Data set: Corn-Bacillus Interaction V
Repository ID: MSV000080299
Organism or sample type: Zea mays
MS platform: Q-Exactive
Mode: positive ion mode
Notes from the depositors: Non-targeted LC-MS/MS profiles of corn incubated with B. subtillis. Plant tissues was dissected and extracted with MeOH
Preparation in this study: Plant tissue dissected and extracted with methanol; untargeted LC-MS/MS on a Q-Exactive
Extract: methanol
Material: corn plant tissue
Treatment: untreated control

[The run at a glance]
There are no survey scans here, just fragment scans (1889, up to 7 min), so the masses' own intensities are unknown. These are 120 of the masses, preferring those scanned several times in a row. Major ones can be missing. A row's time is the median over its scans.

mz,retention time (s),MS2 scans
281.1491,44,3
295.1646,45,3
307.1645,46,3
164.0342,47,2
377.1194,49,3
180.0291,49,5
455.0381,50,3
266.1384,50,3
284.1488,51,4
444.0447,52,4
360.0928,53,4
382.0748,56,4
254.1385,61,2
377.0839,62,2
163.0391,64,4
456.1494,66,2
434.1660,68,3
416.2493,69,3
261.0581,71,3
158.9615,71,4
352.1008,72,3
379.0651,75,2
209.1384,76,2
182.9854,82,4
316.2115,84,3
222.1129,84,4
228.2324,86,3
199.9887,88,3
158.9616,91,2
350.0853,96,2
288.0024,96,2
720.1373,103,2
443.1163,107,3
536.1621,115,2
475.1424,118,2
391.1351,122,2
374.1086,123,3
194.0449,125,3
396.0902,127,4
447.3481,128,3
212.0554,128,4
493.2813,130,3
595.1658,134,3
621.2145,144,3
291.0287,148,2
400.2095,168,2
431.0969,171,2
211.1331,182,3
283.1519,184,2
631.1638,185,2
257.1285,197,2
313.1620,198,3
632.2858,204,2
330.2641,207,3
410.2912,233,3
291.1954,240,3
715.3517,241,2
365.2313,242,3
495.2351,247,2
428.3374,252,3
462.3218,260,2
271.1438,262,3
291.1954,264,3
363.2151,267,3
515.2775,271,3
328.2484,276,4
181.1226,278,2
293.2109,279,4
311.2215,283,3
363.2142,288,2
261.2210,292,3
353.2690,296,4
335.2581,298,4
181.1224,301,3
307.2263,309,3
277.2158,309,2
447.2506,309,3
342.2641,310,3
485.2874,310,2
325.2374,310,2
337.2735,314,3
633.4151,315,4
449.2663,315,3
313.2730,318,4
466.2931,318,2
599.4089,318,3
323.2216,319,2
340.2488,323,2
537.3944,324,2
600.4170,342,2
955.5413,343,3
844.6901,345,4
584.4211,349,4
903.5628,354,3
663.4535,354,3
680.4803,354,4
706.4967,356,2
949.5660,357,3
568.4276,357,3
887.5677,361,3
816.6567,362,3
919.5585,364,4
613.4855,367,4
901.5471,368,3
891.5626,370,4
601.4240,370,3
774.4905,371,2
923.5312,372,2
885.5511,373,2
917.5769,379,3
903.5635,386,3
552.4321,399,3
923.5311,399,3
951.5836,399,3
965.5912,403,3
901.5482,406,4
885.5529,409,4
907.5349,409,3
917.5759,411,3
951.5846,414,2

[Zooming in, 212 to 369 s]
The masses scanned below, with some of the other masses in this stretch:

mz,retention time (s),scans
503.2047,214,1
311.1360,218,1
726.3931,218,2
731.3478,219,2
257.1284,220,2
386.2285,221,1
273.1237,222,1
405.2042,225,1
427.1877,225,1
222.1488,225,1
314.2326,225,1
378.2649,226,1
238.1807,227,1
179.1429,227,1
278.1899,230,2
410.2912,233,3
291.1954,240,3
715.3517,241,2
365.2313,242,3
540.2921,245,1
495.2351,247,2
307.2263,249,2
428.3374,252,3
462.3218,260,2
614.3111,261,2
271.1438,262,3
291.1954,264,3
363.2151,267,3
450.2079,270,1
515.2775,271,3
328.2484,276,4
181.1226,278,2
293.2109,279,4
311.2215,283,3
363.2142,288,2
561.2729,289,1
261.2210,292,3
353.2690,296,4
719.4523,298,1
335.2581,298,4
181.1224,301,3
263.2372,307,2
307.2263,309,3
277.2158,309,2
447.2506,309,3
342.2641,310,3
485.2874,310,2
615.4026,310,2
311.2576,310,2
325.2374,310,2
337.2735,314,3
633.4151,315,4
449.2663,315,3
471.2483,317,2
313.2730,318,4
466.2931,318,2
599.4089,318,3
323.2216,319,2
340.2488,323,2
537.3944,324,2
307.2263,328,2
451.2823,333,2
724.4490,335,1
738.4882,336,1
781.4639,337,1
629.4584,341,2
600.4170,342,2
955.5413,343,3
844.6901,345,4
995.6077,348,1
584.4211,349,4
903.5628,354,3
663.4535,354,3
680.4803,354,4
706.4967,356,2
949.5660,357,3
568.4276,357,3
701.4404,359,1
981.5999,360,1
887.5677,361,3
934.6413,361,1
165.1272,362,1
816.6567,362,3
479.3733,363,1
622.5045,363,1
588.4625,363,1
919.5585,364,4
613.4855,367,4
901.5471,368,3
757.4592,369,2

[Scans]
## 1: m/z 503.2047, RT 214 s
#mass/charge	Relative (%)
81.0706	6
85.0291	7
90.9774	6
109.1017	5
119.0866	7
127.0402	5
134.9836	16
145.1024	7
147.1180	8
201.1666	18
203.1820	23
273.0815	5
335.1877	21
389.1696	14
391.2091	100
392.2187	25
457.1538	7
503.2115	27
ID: Small ions: 109.1017 C8H13+, 85.0291 C4H5O2+, 81.0706 C6H9+. No formula scored well. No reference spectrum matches.

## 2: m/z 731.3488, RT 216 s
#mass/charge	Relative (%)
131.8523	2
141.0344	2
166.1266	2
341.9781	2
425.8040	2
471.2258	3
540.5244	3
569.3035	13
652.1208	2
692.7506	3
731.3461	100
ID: Ion formula probably C33H56NaO16+. This ion alone may not settle the call.

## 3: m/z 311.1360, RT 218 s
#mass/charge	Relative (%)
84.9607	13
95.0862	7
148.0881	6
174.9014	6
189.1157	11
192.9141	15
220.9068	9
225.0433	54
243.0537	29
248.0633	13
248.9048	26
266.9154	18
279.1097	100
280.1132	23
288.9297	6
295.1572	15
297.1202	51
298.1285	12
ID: Neutral losses: CH4O to 279.1097. Small ions: 95.0862 C7H11+. No formula scored well. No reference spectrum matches.

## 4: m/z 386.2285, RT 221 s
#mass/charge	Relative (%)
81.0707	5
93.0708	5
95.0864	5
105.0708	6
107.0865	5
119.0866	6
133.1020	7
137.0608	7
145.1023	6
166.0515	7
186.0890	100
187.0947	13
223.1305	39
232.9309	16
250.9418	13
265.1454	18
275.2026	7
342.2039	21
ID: Small ions: 133.1020 C10H13+, 105.0708 C8H9+, 93.0708 C7H9+. No formula scored well. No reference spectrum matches.

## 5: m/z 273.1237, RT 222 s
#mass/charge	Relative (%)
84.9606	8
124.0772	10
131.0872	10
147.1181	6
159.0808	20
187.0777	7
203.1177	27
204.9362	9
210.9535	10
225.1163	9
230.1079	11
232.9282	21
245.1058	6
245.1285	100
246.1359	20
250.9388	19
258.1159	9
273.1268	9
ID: Neutral losses: CO to 245.1285. Candidate ion formulas, none certain: C15H17N2O3+, score 0.30. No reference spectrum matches.

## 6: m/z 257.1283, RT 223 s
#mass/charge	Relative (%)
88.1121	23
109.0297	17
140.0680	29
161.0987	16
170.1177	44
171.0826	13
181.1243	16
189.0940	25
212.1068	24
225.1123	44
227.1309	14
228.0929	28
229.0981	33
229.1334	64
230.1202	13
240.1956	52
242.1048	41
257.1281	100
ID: Ion formula probably C15H17N2O2+.

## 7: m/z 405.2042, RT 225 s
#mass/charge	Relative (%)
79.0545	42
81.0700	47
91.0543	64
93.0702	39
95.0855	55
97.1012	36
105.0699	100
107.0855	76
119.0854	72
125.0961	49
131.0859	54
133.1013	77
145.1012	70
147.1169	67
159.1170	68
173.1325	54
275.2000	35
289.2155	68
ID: Small ions: 173.1325 C13H17+, 159.1170 C12H15+, 147.1169 C11H15+, 145.1012 C11H13+, 133.1013 C10H13+, 131.0859 C10H11+, 119.0854 C9H11+, 107.0855 C8H11+, 105.0699 C8H9+, 97.1012 C7H13+, 95.0855 C7H11+, 93.0702 C7H9+, 91.0543 C7H7+, 81.0700 C6H9+, 79.0545 C6H7+. Candidate ion formulas, none certain: C24H30NaO4+, score 0.11; C26H29O4+, score 0.09. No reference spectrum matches.

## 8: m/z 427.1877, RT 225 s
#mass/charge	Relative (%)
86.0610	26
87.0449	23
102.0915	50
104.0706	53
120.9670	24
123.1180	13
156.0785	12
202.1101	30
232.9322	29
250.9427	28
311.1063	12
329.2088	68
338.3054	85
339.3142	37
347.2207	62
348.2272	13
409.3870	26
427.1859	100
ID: Neutral losses: HPO3 to 347.2207. Small ions: 104.0706 C4H10NO2+, 102.0915 C5H12NO+, 87.0449 C4H7O2+, 86.0610 C4H8NO+. No formula scored well. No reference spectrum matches.

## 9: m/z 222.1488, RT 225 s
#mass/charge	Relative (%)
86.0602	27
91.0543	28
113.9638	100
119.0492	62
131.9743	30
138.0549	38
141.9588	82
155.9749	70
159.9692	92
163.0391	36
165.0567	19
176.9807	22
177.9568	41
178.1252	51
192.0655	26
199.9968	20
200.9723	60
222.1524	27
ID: Ion formula probably C13H20NO2+. A better scan would help confirm this. Much of the strong signal is not assigned to this ion.

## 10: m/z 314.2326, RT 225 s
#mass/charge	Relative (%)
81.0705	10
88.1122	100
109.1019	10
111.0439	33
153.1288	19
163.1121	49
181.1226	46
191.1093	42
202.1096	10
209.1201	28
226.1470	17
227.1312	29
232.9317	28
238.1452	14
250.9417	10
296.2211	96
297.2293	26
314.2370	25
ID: Ion formula probably C17H32NO4+.
Peaks: 296.2211 C17H30NO3+; 181.1226 C11H17O2+; 163.1121 C11H15O+; 111.0439 C6H7O2+; 109.1019 C8H13+; 88.1122 C5H14N+; 81.0705 C6H9+

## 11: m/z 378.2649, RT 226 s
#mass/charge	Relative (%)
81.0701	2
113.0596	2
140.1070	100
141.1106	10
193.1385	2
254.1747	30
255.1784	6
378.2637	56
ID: Ion formula probably C22H36NO4+.
Peaks: 378.2637 C22H36NO4+ (precursor); 254.1747 C14H24NO3+; 140.1070 C8H14NO+

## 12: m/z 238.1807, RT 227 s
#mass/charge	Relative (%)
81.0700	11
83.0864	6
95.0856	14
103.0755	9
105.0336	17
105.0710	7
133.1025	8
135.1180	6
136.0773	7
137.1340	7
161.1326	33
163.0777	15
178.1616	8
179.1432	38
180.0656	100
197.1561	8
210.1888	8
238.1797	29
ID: Ion formula probably C14H24NO2+. A better scan would help confirm this.

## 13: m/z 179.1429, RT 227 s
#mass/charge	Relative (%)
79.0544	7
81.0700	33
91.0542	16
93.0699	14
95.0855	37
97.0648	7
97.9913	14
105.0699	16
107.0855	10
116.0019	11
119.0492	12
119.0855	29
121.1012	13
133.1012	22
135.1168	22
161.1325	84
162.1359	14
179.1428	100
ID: Likely formula C12H18O ([M+H]+, ion C12H19O+).
Peaks: 179.1428 C12H19O+ (precursor); 161.1325 C12H17+; 135.1168 C10H15+; 133.1012 C10H13+; 119.0855 C9H11+; 107.0855 C8H11+; 105.0699 C8H9+; 97.0648 C6H9O+; 95.0855 C7H11+; 93.0699 C7H9+; 91.0542 C7H7+; 81.0700 C6H9+; 79.0544 C6H7+

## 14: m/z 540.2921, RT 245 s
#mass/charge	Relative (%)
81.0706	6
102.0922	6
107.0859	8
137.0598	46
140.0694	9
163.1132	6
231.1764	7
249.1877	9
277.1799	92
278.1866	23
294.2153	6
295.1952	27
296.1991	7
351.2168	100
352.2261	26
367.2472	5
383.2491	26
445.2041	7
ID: Small ions: 107.0859 C8H11+, 102.0922 C5H12NO+, 81.0706 C6H9+. No formula scored well. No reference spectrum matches.

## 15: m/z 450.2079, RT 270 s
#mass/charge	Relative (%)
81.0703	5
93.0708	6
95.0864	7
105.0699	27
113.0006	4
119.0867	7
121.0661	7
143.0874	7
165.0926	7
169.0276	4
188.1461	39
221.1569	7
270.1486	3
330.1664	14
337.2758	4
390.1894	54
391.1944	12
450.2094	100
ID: Small ions: 105.0699 C8H9+, 95.0864 C7H11+, 81.0703 C6H9+. No formula scored well. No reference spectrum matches.

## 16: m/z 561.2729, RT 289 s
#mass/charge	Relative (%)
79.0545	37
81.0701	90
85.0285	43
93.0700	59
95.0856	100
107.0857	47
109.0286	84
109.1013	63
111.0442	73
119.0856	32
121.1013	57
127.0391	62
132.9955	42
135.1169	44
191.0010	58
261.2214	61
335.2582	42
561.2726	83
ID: Ion formula probably C27H45O10S+.
Peaks: 561.2726 C27H45O10S+ (precursor); 335.2582 C21H35O3+; 261.2214 C18H29O+; 191.0010 C6H7O5S+; 135.1169 C10H15+; 132.9955 C4H5O3S+; 127.0391 C6H7O3+; 119.0856 C9H11+; 111.0442 C6H7O2+; 109.1013 C8H13+; 109.0286 C6H5O2+; 107.0857 C8H11+; 95.0856 C7H11+; 93.0700 C7H9+; 85.0285 C4H5O2+; 81.0701 C6H9+; 79.0545 C6H7+

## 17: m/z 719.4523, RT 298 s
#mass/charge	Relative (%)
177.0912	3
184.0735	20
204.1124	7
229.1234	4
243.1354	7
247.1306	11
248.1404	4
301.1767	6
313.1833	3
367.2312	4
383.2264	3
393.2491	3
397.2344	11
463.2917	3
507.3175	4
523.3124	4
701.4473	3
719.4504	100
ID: No formula scored well. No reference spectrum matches.

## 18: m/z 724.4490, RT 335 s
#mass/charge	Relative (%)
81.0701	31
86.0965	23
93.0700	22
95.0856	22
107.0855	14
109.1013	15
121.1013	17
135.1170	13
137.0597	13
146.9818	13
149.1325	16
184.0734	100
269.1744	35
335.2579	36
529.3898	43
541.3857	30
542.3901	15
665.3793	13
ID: Small ions: 149.1325 C11H17+, 135.1170 C10H15+, 109.1013 C8H13+, 107.0855 C8H11+, 95.0856 C7H11+, 93.0700 C7H9+, 86.0965 C5H12N+, 81.0701 C6H9+. No formula scored well. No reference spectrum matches.

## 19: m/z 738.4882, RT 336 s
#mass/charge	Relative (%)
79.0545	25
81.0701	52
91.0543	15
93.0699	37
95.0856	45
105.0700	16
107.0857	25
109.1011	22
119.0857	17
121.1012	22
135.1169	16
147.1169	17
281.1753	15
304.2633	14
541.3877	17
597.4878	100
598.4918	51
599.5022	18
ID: Small ions: 147.1169 C11H15+, 135.1169 C10H15+, 119.0857 C9H11+, 109.1011 C8H13+, 107.0857 C8H11+, 105.0700 C8H9+, 95.0856 C7H11+, 93.0699 C7H9+, 91.0543 C7H7+, 81.0701 C6H9+, 79.0545 C6H7+. No formula scored well. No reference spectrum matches.

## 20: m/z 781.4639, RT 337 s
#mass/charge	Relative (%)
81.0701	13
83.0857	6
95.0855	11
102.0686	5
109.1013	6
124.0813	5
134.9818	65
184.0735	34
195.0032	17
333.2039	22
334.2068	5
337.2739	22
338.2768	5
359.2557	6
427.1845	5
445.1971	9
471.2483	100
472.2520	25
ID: Small ions: 109.1013 C8H13+, 95.0855 C7H11+, 83.0857 C6H11+, 81.0701 C6H9+. No formula scored well. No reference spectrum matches.

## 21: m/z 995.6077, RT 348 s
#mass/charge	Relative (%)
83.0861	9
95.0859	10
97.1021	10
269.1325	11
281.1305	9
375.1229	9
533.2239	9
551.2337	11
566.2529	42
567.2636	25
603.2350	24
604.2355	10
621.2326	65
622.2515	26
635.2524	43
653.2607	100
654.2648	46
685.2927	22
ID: Small ions: 97.1021 C7H13+, 95.0859 C7H11+, 83.0861 C6H11+. No formula scored well. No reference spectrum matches.

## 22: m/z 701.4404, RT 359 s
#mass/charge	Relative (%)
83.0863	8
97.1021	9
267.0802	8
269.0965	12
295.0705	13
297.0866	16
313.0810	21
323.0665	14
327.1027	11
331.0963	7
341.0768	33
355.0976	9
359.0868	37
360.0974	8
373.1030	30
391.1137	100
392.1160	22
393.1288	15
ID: Small ions: 97.1021 C7H13+, 83.0863 C6H11+. No formula scored well. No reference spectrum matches.

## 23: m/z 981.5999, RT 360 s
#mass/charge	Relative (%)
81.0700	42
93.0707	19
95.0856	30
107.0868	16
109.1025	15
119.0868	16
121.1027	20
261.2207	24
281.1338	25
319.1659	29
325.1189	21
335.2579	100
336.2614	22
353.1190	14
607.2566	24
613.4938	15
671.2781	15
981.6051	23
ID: Small ions: 95.0856 C7H11+, 93.0707 C7H9+, 81.0700 C6H9+. No formula scored well. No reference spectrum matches.

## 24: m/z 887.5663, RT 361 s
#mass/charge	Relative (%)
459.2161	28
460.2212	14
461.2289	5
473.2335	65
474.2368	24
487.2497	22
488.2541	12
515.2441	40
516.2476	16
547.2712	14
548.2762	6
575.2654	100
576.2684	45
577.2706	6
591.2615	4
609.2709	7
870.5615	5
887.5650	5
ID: Ion formula probably C55H75N4O6+.
Peaks: 887.5650 C55H75N4O6+ (precursor); 609.2709 C35H37N4O6+; 591.2615 C35H35N4O5+; 575.2654 C35H35N4O4+; 547.2712 C34H35N4O3+; 488.2541 C29H34N3O4+; 461.2289 C36H29+

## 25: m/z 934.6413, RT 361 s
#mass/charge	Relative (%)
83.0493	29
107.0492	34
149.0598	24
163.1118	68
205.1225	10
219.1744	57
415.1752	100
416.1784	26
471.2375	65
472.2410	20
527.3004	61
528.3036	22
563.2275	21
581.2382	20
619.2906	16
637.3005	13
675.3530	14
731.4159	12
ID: Likely CC(C)(C)c1cc(CCC(=O)OCC(CO)(COC(=O)CCc2cc(C(C)(C)C)c(O)c(C(C)(C)C)c2)COC(=O)CCc2cc(C(C)(C)C)c(O)c(C(C)(C)C)c2)cc(C(C)(C)C)c1O (C56H84O10, [M+NH4]+).
Possible structures for C56H84O10 [M+NH4]+ (probability): 0.75 CC(C)(C)c1cc(CCC(=O)OCC(CO)(COC(=O)CCc2cc(C(C)(C)C)c(O)c(C(C)(C)C)c2)COC(=O)CCc2cc(C(C)(C)C)c(O)c(C(C)(C)C)c2)cc(C(C)(C)C)c1O; 0.25 none of these
Peaks: 637.3005 C36H45O10+; 581.2382 C32H37O10+; 527.3004 C31H43O7+; 471.2375 C27H35O7+; 415.1752 C23H27O7+; 219.1744 C15H23O+ (piece *Cc1cc(C(C)(C)C)c(O)c(C(C)(C)C)c1); 205.1225 C13H17O2+; 163.1118 C11H15O+; 149.0598 C9H9O2+; 107.0492 C7H7O+ hydroxybenzyl; 83.0493 C5H7O+

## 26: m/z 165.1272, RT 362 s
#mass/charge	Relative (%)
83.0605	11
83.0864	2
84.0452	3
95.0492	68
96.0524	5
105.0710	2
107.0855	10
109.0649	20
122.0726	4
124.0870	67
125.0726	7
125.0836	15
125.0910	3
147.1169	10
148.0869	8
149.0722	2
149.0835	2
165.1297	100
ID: Neutral losses: H2O to 147.1169, C4H8 to 109.0649. Small ions: 147.1169 C11H15+, 109.0649 C7H9O+, 107.0855 C8H11+. No formula scored well. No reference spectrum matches.

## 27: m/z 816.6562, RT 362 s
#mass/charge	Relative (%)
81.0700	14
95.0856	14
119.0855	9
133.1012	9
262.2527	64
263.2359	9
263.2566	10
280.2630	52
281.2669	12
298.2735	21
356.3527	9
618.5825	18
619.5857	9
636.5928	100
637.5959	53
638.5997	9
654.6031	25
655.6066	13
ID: Likely formula C46H89NO10 ([M+H]+, ion C46H90NO10+).
Peaks: 654.6031 C40H80NO5+; 636.5928 C40H78NO4+; 618.5825 C40H76NO3+; 356.3527 C22H46NO2+; 298.2735 C18H36NO2+; 280.2630 C18H34NO+; 263.2359 C18H31O+; 262.2527 C18H32N+; 133.1012 C10H13+; 119.0855 C9H11+; 95.0856 C7H11+; 81.0700 C6H9+

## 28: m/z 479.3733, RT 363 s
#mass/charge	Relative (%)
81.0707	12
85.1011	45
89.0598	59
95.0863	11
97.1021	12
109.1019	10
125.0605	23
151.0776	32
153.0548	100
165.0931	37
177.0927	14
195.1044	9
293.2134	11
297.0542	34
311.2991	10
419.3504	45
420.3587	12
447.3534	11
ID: Ion formula probably C29H51O5+. A better scan would help confirm this.
Peaks: 420.3587 C27H48O3+•; 419.3504 C27H47O3+; 153.0548 C8H9O3+; 125.0605 C7H9O2+; 109.1019 C8H13+; 97.1021 C7H13+; 95.0863 C7H11+; 85.1011 C6H13+; 81.0707 C6H9+

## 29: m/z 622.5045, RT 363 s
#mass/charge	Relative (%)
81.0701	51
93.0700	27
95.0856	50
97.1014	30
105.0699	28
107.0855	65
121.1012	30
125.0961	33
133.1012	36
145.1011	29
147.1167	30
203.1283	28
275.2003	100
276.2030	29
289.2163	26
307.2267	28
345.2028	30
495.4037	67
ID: Ion formula probably C37H68NO6+. This ion alone may not settle the call.
Peaks: 495.4037 C30H55O5+; 307.2267 C19H31O3+; 289.2163 C19H29O2+; 275.2003 C18H27O2+; 203.1283 C10H19O4+; 147.1167 C11H15+; 145.1011 C11H13+; 133.1012 C10H13+; 125.0961 C8H13O+; 107.0855 C8H11+; 105.0699 C8H9+; 97.1014 C7H13+; 95.0856 C7H11+; 93.0700 C7H9+; 81.0701 C6H9+

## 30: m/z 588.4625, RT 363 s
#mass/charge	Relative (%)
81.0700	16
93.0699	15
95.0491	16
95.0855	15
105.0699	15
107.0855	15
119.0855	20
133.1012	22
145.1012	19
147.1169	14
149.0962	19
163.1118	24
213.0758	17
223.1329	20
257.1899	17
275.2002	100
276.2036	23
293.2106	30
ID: Ion formula probably C36H62NO5+.
Peaks: 293.2106 C18H29O3+; 275.2002 C18H27O2+; 257.1899 C18H25O+; 223.1329 C13H19O3+; 213.0758 C10H13O5+; 163.1118 C11H15O+; 149.0962 C10H13O+; 147.1169 C11H15+; 145.1012 C11H13+; 133.1012 C10H13+; 119.0855 C9H11+; 107.0855 C8H11+; 105.0699 C8H9+; 95.0855 C7H11+; 95.0491 C6H7O+; 93.0699 C7H9+; 81.0700 C6H9+

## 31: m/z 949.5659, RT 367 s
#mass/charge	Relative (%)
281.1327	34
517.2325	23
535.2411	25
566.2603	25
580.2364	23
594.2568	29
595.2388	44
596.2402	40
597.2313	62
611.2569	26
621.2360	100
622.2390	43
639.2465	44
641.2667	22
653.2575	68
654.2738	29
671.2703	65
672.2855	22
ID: No formula scored well. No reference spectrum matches.

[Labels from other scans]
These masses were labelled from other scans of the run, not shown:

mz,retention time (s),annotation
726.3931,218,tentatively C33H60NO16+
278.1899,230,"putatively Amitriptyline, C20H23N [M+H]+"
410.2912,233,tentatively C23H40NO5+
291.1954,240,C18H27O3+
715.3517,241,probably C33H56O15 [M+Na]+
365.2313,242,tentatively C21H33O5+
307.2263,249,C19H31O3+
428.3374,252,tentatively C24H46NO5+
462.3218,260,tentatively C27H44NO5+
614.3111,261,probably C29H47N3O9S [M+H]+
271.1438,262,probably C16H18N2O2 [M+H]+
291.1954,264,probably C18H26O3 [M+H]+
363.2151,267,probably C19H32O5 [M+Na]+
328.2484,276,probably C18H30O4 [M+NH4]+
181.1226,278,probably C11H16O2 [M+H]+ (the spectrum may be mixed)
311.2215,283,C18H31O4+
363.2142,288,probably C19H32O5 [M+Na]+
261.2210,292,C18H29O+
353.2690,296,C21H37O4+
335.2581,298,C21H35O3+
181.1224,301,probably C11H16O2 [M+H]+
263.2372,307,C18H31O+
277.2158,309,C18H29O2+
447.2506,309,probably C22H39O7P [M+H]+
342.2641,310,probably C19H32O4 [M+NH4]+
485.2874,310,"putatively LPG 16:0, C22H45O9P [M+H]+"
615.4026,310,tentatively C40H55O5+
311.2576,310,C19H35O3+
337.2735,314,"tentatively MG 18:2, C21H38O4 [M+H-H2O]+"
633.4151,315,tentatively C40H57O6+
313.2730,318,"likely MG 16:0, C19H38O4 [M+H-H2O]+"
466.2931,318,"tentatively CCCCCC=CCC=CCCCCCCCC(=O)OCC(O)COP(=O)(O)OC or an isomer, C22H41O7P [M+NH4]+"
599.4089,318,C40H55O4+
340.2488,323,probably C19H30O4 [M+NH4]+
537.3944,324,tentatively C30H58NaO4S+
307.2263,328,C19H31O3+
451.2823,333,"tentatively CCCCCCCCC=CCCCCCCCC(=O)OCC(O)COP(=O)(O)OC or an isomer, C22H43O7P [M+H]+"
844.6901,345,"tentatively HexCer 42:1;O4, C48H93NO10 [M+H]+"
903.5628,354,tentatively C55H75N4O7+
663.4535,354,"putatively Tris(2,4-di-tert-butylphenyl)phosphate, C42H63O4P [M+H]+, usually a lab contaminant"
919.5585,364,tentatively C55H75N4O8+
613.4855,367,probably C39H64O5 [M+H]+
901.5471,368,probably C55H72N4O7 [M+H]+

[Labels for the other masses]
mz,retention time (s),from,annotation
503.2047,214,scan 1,no label
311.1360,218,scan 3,no label
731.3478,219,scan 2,tentatively C33H56NaO16+
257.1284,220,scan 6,tentatively C15H17N2O2+
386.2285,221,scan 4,no label
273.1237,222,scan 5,no label
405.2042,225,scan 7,no label
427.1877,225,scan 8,no label
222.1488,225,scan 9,tentatively C13H20NO2+ (the spectrum may be mixed)
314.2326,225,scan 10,tentatively C17H32NO4+
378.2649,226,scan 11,tentatively C22H36NO4+
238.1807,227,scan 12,tentatively C14H24NO2+
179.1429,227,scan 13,probably C12H18O [M+H]+
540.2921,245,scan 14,no label
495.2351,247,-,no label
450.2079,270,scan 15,no label
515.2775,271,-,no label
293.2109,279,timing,probably [M+H-H2O]+ of the molecule that gives 328.2484 (C18H30O4)
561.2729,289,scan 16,tentatively C27H45O10S+
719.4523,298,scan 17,no label
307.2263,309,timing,probably [M+H-H2O]+ of the molecule that gives 342.2641 (C19H32O4)
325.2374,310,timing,probably [M+H]+ of the molecule that gives 342.2641 (C19H32O4)
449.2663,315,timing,probably [M+H]+ of the molecule that gives 466.2931 (tentatively CCCCCC=CCC=CCCCCCCCC(=O)OCC(O)COP(=O)(O)OC or an isomer)
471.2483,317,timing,probably [M+Na]+ of the molecule that gives 466.2931 (tentatively CCCCCC=CCC=CCCCCCCCC(=O)OCC(O)COP(=O)(O)OC or an isomer)
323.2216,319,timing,probably [M+H]+ of the molecule that gives 340.2488 (C19H30O4)
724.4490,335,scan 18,no label
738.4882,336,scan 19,no label
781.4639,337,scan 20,no label
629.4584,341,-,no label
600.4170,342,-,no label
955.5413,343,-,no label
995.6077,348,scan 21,no label
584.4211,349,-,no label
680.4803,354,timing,"probably [M+NH4]+ of the molecule that gives 663.4535 (putatively Tris(2,4-di-tert-butylphenyl)phosphate), usually a lab contaminant"
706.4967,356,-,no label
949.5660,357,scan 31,no label
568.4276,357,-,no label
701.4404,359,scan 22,no label
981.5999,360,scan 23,no label
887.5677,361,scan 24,tentatively C55H75N4O6+
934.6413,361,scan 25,"likely CC(C)(C)c1cc(CCC(=O)OCC(CO)(COC(=O)CCc2cc(C(C)(C)C)c(O)c(C(C)(C)C)c2)COC(=O)CCc2cc(C(C)(C)C)c(O)c(C(C)(C)C)c2)cc(C(C)(C)C)c1O, C56H84O10 [M+NH4]+, usually a lab contaminant"
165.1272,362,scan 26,no label
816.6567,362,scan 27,probably C46H89NO10 [M+H]+
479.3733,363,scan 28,tentatively C29H51O5+
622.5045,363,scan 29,tentatively C37H68NO6+
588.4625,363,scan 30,tentatively C36H62NO5+
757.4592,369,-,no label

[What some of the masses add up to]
- At 276 s, 2 masses probably come from one molecule, C18H30O4: 328.2484 [M+NH4]+ and 293.2109 [M+H-H2O]+.
- At 310 s, 3 masses probably come from one molecule, C19H32O4: 342.2641 [M+NH4]+, 325.2374 [M+H]+ and 307.2263 [M+H-H2O]+.
- At 318 s, 3 masses probably come from one molecule, tentatively CCCCCC=CCC=CCCCCCCCC(=O)OCC(O)COP(=O)(O)OC or an isomer (C22H41O7P): 466.2931 [M+NH4]+, 449.2663 [M+H]+ and 471.2483 [M+Na]+.
- At 323 s, 2 masses probably come from one molecule, C19H30O4: 340.2488 [M+NH4]+ and 323.2216 [M+H]+.
- At 354 s, 2 masses probably come from one molecule, putatively Tris(2,4-di-tert-butylphenyl)phosphate (C42H63O4P), usually a lab contaminant: 663.4535 [M+H]+ and 680.4803 [M+NH4]+.